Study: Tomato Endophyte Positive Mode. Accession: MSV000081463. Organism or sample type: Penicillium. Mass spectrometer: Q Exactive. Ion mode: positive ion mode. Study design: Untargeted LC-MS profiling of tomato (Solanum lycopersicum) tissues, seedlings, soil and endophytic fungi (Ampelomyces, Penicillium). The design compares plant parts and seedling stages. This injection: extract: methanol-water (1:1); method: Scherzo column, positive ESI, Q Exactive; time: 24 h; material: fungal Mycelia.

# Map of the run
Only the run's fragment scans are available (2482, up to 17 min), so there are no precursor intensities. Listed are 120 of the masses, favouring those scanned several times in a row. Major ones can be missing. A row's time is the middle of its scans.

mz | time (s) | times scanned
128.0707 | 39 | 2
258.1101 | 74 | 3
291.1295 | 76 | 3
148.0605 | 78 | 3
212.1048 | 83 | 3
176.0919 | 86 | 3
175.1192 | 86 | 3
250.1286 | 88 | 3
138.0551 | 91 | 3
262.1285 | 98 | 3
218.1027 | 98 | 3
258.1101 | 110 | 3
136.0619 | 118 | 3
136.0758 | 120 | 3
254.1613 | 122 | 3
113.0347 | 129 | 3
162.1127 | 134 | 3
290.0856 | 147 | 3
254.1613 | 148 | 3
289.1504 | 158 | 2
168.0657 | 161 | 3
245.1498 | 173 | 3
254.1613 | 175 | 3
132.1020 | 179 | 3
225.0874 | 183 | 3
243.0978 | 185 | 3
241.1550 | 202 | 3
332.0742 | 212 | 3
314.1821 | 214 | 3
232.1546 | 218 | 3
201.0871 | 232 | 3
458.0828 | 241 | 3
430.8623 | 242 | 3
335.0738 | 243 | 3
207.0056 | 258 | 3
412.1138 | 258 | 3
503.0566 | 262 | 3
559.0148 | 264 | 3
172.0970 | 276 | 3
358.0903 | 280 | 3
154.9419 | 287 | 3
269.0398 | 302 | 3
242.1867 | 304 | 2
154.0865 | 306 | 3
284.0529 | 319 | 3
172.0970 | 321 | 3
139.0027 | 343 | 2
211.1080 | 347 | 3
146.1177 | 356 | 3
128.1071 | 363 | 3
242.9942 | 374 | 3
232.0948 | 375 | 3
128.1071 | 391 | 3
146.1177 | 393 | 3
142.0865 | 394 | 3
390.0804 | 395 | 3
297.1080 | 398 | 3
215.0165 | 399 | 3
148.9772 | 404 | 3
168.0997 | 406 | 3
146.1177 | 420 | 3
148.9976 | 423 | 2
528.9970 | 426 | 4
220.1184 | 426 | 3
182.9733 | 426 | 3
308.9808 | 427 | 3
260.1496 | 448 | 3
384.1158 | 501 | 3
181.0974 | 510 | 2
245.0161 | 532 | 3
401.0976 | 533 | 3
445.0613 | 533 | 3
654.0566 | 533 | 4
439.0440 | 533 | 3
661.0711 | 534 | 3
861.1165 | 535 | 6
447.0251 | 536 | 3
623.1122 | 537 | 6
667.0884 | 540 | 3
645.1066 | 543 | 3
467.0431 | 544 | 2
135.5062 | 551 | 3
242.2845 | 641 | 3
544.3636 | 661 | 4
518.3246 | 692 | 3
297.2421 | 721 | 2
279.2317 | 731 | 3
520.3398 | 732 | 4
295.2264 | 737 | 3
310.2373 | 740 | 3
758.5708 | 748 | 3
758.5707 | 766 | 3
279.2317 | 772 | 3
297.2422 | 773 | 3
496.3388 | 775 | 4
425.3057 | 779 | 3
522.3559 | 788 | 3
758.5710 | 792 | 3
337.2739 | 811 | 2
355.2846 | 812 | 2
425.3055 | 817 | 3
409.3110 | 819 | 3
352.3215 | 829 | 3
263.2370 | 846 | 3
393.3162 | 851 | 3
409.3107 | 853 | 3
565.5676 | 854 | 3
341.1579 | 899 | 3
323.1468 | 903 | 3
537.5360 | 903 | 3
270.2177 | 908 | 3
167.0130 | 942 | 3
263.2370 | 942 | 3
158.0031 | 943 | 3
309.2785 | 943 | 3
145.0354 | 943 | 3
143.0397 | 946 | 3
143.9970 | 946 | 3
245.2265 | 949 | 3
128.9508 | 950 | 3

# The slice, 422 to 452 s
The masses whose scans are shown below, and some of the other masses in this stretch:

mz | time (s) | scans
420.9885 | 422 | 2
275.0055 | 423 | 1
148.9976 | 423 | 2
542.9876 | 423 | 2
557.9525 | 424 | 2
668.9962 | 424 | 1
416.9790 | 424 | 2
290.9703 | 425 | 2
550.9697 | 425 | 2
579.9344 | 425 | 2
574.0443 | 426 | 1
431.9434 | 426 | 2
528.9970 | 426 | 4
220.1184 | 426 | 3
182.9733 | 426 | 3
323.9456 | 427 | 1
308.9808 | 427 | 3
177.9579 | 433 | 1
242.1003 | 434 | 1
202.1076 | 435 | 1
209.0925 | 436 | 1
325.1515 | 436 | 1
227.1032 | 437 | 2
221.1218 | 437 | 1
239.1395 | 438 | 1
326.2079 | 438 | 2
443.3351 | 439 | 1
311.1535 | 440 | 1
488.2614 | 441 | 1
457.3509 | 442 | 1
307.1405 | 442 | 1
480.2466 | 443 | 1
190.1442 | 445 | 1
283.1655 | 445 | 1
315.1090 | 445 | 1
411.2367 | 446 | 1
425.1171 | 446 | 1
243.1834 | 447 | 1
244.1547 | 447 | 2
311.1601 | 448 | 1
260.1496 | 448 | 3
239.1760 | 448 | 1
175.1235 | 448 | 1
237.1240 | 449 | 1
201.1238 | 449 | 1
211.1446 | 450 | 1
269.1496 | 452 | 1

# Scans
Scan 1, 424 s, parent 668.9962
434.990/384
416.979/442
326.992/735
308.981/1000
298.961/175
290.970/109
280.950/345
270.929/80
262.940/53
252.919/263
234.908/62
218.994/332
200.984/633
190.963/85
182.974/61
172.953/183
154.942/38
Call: Likely inorganic or metal-containing ion. Estimated probability 0.65.

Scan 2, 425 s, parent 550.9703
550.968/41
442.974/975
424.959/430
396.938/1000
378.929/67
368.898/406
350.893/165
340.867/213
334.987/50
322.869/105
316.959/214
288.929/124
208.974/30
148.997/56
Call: Likely inorganic or metal-containing ion. Estimated probability 0.80.

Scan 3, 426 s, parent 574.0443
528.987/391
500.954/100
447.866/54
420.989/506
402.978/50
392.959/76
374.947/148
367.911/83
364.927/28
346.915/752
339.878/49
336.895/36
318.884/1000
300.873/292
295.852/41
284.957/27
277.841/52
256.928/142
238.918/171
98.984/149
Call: Likely inorganic or metal-containing ion. Estimated probability 0.65.

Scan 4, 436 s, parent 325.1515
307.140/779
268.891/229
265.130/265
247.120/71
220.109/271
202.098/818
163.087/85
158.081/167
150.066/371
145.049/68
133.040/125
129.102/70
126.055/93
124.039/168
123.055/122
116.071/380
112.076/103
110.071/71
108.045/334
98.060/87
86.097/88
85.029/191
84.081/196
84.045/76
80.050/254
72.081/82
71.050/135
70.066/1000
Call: Tentative composition C14H21N4O5+. Estimated probability 0.78.
Assigned peaks:
- 307.140 C14H19N4O4+ loss of H2O
- 265.130 C12H17N4O3+ loss of C2H4O2
- 220.109 C11H14N3O2+
- 202.098 C11H12N3O+
- 163.087 C9H11N2O+
- 158.081 C7H12NO3+
- 150.066 C7H8N3O+
- 145.049 C6H9O4+
- 133.040 C7H5N2O+
- 129.102 C6H13N2O+
- 126.055 C6H8NO2+
- 124.039 C6H6NO2+
- 123.055 C6H7N2O+
- 116.071 C5H10NO2+
- 112.076 C6H10NO+
- 110.071 C5H8N3+
- 108.045 C6H6NO+
- 98.060 C5H8NO+
- 86.097 C5H12N+
- 85.029 C4H5O2+
- 84.081 C5H10N+
- 84.045 C4H6NO+
- 80.050 C5H6N+
- 72.081 C4H10N+
- 71.050 C4H7O+
- 70.066 C4H8N+

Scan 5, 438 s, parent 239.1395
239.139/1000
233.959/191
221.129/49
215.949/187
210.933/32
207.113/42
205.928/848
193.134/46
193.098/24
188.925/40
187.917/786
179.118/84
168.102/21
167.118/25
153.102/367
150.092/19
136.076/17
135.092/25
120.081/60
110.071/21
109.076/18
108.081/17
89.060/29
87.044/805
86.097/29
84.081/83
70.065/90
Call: Tentative composition C12H19N2O3+. The call may need more than this one scan.

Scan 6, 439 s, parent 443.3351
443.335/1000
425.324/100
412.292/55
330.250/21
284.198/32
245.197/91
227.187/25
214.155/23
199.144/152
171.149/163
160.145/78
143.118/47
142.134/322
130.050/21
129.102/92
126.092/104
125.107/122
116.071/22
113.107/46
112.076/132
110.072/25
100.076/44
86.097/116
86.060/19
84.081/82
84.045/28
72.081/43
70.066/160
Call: Neutral losses: H2O to 425.324, CH5N to 412.292. Tentative formulas, best first: C21H43N6O4+ 0.84. The first would be C21H42N6O4 as [M+H]+. If C21H43N6O4+: assigned ions: 425.324 C21H41N6O3+, 412.292 C20H38N5O4+, 330.250 C15H32N5O3+, 284.198 C14H26N3O3+, 245.197 C11H25N4O2+, 227.187 C11H23N4O+, 214.155 C10H20N3O2+, 199.144 C10H19N2O2+, 171.149 C9H19N2O+, 160.145 C7H18N3O+, 143.118 C7H15N2O+, 142.134 C7H16N3+, 130.050 C5H8NO3+, 129.102 C6H13N2O+, 126.092 C7H12NO+, 125.107 C7H13N2+, 116.071 C5H10NO2+, 113.107 C6H13N2+, 112.076 C6H10NO+, 110.072 C5H8N3+, 100.076 C5H10NO+, 86.097 C5H12N+, 86.060 C4H8NO+, 84.081 C5H10N+, 84.045 C4H6NO+, 72.081 C4H10N+, 70.066 C4H8N+. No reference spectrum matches.

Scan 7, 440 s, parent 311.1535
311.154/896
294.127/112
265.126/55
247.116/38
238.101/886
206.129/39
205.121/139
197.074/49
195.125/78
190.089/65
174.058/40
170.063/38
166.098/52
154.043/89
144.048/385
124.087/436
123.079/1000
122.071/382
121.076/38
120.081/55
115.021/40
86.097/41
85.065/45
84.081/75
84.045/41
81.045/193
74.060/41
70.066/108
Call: Neutral losses: NH3 to 294.127. Tentative formulas, best first: C14H23N4O2S+ 0.90. The first would be C14H22N4O2S as [M+H]+. If C14H23N4O2S+: peaks explained: 294.127 C14H20N3O2S+, 238.101 C11H16N3OS+, 197.074 C9H13N2OS+, 195.125 C9H15N4O+, 190.089 C8H16NO2S+, 166.098 C8H12N3O+, 154.043 C6H8N3S+, 144.048 C6H10NOS+, 124.087 C6H10N3+, 122.071 C6H8N3+, 120.081 C8H10N+, 86.097 C5H12N+, 85.065 C5H9O+, 84.081 C5H10N+, 84.045 C4H6NO+, 81.045 C4H5N2+, 74.060 C3H8NO+, 70.066 C4H8N+. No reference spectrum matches.

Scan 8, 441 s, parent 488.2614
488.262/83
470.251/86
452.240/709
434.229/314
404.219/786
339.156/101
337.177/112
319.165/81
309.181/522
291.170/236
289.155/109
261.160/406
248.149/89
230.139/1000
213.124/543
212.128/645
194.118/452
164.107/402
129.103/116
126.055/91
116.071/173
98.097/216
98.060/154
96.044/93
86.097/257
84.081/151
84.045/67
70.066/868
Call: C22H38N3O9+; most likely C22H37N3O9 as [M+H]+. No structure assigned. Estimated probability 0.83.
Assigned peaks:
- 488.262 precursor
- 470.251 C22H36N3O8+ loss of H2O
- 452.240 C22H34N3O7+ loss of 2 H2O
- 434.229 C22H32N3O6+ loss of 3 H2O
- 404.219 C21H30N3O5+
- 339.156 C16H23N2O6+
- 337.177 C17H25N2O5+
- 309.181 C16H25N2O4+
- 291.170 C16H23N2O3+
- 261.160 C15H21N2O2+
- 248.149 C11H22NO5+
- 230.139 C11H20NO4+
- 213.124 C10H17N2O3+
- 212.128 C11H18NO3+
- 194.118 C11H16NO2+
- 164.107 C10H14NO+
- 129.103 C6H13N2O+
- 126.055 C6H8NO2+
- 116.071 C5H10NO2+
- 98.097 C6H12N+
- 98.060 C5H8NO+
- 96.044 C5H6NO+
- 86.097 C5H12N+
- 84.081 C5H10N+
- 84.045 C4H6NO+
- 70.066 C4H8N+
Chance of each structure for C22H37N3O9 [M+H]+:
- CC(C)CC(NCC(=O)C(O)C(O)C(O)CO)C(=O)N1CCCC1C(=O)N1CCCC1C(=O)O (in silico) 9%
- CCC(C)C(NCC(=O)C(O)C(O)C(O)CO)C(=O)N1CCCC1C(=O)N1CCCC1C(=O)O (in silico) 5%
- other 86%

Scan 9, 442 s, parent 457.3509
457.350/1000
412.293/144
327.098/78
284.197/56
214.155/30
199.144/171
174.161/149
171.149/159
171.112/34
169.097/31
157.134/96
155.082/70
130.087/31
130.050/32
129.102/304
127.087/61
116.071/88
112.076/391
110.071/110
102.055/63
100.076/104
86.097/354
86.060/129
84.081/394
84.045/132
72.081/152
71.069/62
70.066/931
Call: Neutral losses: C2H7N to 412.293. Small ions: 174.161 C8H20N3O+, 171.149 C9H19N2O+, 157.134 C8H17N2O+, 155.082 C7H11N2O2+, 129.102 C6H13N2O+, 127.087 C6H11N2O+, 116.071 C5H10NO2+, 112.076 C6H10NO+, 110.071 C5H8N3+, 102.055 C4H8NO2+, 100.076 C5H10NO+, 86.097 C5H12N+, 86.060 C4H8NO+, 84.081 C5H10N+, 84.045 C4H6NO+, 72.081 C4H10N+, 70.066 C4H8N+. Often a marker: 86.097 (leucine or isoleucine immonium), 84.081 (lysine or pipecolate immonium), 70.066 (proline immonium); isomers are possible. No confident formula. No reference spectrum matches.

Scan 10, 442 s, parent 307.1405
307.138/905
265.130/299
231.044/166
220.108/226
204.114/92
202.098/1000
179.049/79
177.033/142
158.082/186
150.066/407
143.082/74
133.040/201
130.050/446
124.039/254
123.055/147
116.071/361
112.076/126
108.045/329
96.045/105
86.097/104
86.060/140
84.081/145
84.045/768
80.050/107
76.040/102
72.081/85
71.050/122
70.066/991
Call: Neutral losses: C2H2O to 265.130. Tentative formulas, best first: C14H19N4O4+ 0.90. The first would be C14H18N4O4 as [M+H]+. If C14H19N4O4+: assigned product ions: 265.130 C12H17N4O3+, 220.108 C11H14N3O2+, 204.114 C11H14N3O+, 202.098 C11H12N3O+, 158.082 C7H12NO3+, 150.066 C7H8N3O+, 143.082 C6H11N2O2+, 133.040 C7H5N2O+, 130.050 C5H8NO3+, 124.039 C6H6NO2+, 123.055 C6H7N2O+, 116.071 C5H10NO2+, 112.076 C6H10NO+, 108.045 C6H6NO+, 96.045 C5H6NO+, 86.097 C5H12N+, 86.060 C4H8NO+, 84.081 C5H10N+, 84.045 C4H6NO+, 80.050 C5H6N+, 76.040 C2H6NO2+, 72.081 C4H10N+, 71.050 C4H7O+, 70.066 C4H8N+. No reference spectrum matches.

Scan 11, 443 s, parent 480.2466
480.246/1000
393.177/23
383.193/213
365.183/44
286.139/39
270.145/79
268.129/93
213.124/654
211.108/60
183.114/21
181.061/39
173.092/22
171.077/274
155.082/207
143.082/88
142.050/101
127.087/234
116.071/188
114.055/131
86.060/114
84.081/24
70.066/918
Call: Tentative composition C22H34N5O7+. Another ion of the same compound would help confirm this. Estimated probability 0.56.
Assigned peaks:
- 480.246 precursor
- 383.193 C17H27N4O6+ loss of C5H7NO
- 365.183 C17H25N4O5+
- 286.139 C12H20N3O5+
- 270.145 C12H20N3O4+
- 268.129 C12H18N3O4+
- 213.124 C10H17N2O3+
- 211.108 C10H15N2O3+
- 181.061 C8H9N2O3+
- 171.077 C7H11N2O3+
- 155.082 C7H11N2O2+
- 143.082 C6H11N2O2+
- 142.050 C6H8NO3+
- 127.087 C6H11N2O+
- 116.071 C5H10NO2+
- 114.055 C5H8NO2+
- 86.060 C4H8NO+
- 70.066 C4H8N+

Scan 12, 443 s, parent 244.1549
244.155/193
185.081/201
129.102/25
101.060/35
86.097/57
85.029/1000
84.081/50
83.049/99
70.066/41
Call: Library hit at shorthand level: CAR 5:1 | C12H22NO4 | [M]+. Double-bond position and branching are not determined.
Assigned peaks:
- 244.155 precursor
- 185.081 C9H13O4+ loss of C3H9N
- 101.060 C5H9O2+
- 85.029 C4H5O2+
- 83.049 C5H7O+

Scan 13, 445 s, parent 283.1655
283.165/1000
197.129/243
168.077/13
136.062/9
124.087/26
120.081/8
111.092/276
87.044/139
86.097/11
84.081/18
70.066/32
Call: Tentative composition C14H23N2O4+. Estimated probability 0.54.
Assigned peaks:
- 283.165 precursor
- 197.129 C10H17N2O2+ loss of C4H6O2
- 111.092 C6H11N2+
- 87.044 C4H7O2+
- 84.081 C5H10N+
- 70.066 C4H8N+

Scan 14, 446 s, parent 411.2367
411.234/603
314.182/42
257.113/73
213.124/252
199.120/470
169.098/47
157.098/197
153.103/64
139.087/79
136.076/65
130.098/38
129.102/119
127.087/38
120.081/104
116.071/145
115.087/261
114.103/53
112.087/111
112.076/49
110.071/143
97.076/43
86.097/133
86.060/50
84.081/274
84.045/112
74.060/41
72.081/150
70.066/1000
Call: C18H31N6O5+; most likely C18H30N6O5 as [M+H]+. No structure assigned. Estimated probability 0.94.
Assigned peaks:
- 411.234 precursor
- 314.182 C13H24N5O4+ loss of C5H7NO
- 257.113 C11H17N2O5+
- 213.124 C10H17N2O3+
- 199.120 C8H15N4O2+
- 169.098 C8H13N2O2+
- 157.098 C7H13N2O2+
- 153.103 C8H13N2O+
- 139.087 C7H11N2O+
- 136.076 C8H10NO+
- 129.102 C6H13N2O+
- 120.081 C8H10N+
- 116.071 C5H10NO2+
- 115.087 C5H11N2O+
- 114.103 C5H12N3+
- 112.087 C5H10N3+
- 112.076 C6H10NO+
- 110.071 C5H8N3+
- 97.076 C5H9N2+
- 86.097 C5H12N+
- 86.060 C4H8NO+
- 84.081 C5H10N+
- 84.045 C4H6NO+
- 74.060 C3H8NO+
- 72.081 C4H10N+
- 70.066 C4H8N+
Chance of each structure for C18H30N6O5 [M+H]+:
- CC(=O)NC(CCCNC(=N)N)C(=O)N1CCCC1C(=O)N1CCCC1C(=O)O (in silico) 16%
- other 84%

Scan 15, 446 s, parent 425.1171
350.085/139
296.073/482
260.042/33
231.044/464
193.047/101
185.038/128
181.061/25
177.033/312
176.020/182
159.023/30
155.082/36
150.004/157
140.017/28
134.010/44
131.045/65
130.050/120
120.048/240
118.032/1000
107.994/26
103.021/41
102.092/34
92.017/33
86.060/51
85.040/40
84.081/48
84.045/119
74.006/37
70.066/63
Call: Neutral losses: C2H5NO2 to 350.085. Small ions: 130.050 C5H8NO3+, 86.060 C4H8NO+, 84.045 C4H6NO+, 70.066 C4H8N+. No confident formula. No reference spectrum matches.

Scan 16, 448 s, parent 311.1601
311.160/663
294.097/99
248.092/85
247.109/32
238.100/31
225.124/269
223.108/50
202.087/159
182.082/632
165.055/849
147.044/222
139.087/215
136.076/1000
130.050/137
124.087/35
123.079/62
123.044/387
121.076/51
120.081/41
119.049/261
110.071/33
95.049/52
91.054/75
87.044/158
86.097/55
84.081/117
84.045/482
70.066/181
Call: Ion formula C15H23N2O5+; adduct and structure open. Estimated probability 0.99.
Assigned peaks:
- 311.160 precursor
- 248.092 C13H14NO4+
- 225.124 C11H17N2O3+ loss of C4H6O2
- 223.108 C11H15N2O3+ loss of C4H8O2
- 202.087 C12H12NO2+
- 182.082 C9H12NO3+
- 165.055 C9H9O3+
- 147.044 C9H7O2+
- 139.087 C7H11N2O+
- 136.076 C8H10NO+
- 130.050 C5H8NO3+
- 123.044 C7H7O2+
- 121.076 C7H9N2+
- 120.081 C8H10N+
- 119.049 C8H7O+
- 95.049 C6H7O+
- 91.054 C7H7+
- 87.044 C4H7O2+
- 86.097 C5H12N+
- 84.081 C5H10N+
- 84.045 C4H6NO+
- 70.066 C4H8N+

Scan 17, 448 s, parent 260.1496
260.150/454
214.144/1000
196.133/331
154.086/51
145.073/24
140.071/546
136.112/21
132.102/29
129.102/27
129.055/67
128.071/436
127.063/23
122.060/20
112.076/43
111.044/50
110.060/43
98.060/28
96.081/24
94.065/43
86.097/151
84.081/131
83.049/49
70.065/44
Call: Level 3: related to the [M+H]+ ion of Leucinopine, CC(C)CC(NC(CCC(=O)O)C(=O)O)C(=O)O, with +CH2 -O (-1.9793 Da). 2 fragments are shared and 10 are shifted. Formula C12H21NO5, [M+H]+. The link is tentative.
Assigned peaks:
- 260.150 precursor
- 214.144 C11H20NO3+ loss of CH2O2
- 196.133 C11H18NO2+ loss of CH2O2 + H2O
- 154.086 C8H12NO2+
- 140.071 C7H10NO2+
- 132.102 C6H14NO2+
- 129.055 C6H9O3+
- 128.071 C6H10NO2+
- 112.076 C6H10NO+
- 94.065 C6H8N+
- 86.097 C5H12N+
- 84.081 C5H10N+
- 83.049 C5H7O+

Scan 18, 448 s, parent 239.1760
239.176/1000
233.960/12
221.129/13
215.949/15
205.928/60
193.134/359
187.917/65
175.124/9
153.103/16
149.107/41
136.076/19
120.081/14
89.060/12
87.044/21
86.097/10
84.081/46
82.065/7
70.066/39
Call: Tentative composition C13H23N2O2+. Estimated probability 0.80.
Assigned peaks:
- 239.176 precursor
- 193.134 C11H17N2O+ loss of C2H6O
- 153.103 C8H13N2O+ loss of C5H10O
- 149.107 C9H13N2+ loss of C4H10O2
- 136.076 C8H10NO+
- 87.044 C4H7O2+
- 84.081 C5H10N+
- 70.066 C4H8N+

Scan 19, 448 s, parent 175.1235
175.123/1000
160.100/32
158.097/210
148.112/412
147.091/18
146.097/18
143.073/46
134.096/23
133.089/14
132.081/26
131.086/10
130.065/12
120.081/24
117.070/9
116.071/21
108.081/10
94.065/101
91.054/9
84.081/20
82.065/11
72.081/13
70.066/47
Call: Ion formula C11H15N2+; adduct and structure open. Estimated probability 0.97.
Assigned peaks:
- 175.123 precursor
- 158.097 C11H12N+ loss of NH3
- 148.112 C10H14N+ loss of HCN
- 147.091 C9H11N2+ loss of C2H4
- 146.097 C10H12N+ loss of CH3N
- 143.073 C10H9N+•
- 134.096 C9H12N+ loss of C2H3N
- 132.081 C9H10N+ loss of C2H5N
- 120.081 C8H10N+ loss of C3H5N
- 94.065 C6H8N+ loss of C5H7N
- 84.081 C5H10N+ loss of C6H5N
- 70.066 C4H8N+

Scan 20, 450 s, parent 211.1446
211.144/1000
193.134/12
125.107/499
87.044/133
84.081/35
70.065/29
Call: Ion formula C11H19N2O2+; adduct and structure open. Estimated probability 0.99.
Assigned peaks:
- 211.144 precursor
- 125.107 C7H13N2+ loss of C4H6O2
- 87.044 C4H7O2+
- 84.081 C5H10N+
- 70.065 C4H8N+

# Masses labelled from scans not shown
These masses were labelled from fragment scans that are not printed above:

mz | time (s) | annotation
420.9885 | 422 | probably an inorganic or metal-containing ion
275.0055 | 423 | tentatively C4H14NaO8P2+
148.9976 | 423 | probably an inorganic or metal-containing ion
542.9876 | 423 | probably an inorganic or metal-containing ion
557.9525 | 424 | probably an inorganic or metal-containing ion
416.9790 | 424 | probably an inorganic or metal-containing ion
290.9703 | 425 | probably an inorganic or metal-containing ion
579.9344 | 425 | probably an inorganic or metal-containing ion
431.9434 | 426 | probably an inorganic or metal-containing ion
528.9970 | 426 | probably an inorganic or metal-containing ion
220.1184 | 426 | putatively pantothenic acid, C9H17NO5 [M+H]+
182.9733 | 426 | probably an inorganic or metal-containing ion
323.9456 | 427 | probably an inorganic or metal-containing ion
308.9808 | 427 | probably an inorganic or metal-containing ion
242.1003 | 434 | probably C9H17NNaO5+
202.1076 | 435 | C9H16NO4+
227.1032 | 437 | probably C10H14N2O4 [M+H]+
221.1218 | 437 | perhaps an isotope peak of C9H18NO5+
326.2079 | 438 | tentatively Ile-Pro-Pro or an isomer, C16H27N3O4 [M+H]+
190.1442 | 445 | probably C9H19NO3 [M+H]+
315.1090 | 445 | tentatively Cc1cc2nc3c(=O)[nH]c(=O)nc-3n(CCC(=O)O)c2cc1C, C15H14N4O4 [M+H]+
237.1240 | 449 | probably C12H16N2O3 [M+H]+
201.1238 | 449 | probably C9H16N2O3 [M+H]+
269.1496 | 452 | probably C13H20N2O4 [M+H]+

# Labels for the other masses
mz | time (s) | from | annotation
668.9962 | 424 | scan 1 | probably an inorganic or metal-containing ion
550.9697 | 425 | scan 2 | probably an inorganic or metal-containing ion
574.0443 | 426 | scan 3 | probably an inorganic or metal-containing ion
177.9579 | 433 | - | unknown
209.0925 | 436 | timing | probably [M+H-H2O]+ of the molecule that gives 227.1032 (C10H14N2O4)
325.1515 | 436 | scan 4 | tentatively C14H21N4O5+
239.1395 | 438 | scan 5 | tentatively C12H19N2O3+
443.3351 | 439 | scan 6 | unknown
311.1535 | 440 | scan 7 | unknown
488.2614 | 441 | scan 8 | probably C22H37N3O9 [M+H]+
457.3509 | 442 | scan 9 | unknown
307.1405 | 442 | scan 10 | unknown
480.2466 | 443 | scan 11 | tentatively C22H34N5O7+
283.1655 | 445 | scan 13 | tentatively C14H23N2O4+
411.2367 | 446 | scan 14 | probably C18H30N6O5 [M+H]+
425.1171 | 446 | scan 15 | unknown
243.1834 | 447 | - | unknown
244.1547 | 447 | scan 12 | putatively CAR 5:1, C12H22NO4 [M]+
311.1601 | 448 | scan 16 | C15H23N2O5+
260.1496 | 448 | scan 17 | probably C12H21NO5 [M+H]+
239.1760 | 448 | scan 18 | tentatively C13H23N2O2+
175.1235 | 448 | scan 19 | C11H15N2+
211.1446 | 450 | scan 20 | C11H19N2O2+

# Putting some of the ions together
- At 437 s, 2 masses probably come from one molecule, C10H14N2O4: 227.1032 [M+H]+ and 209.0925 [M+H-H2O]+.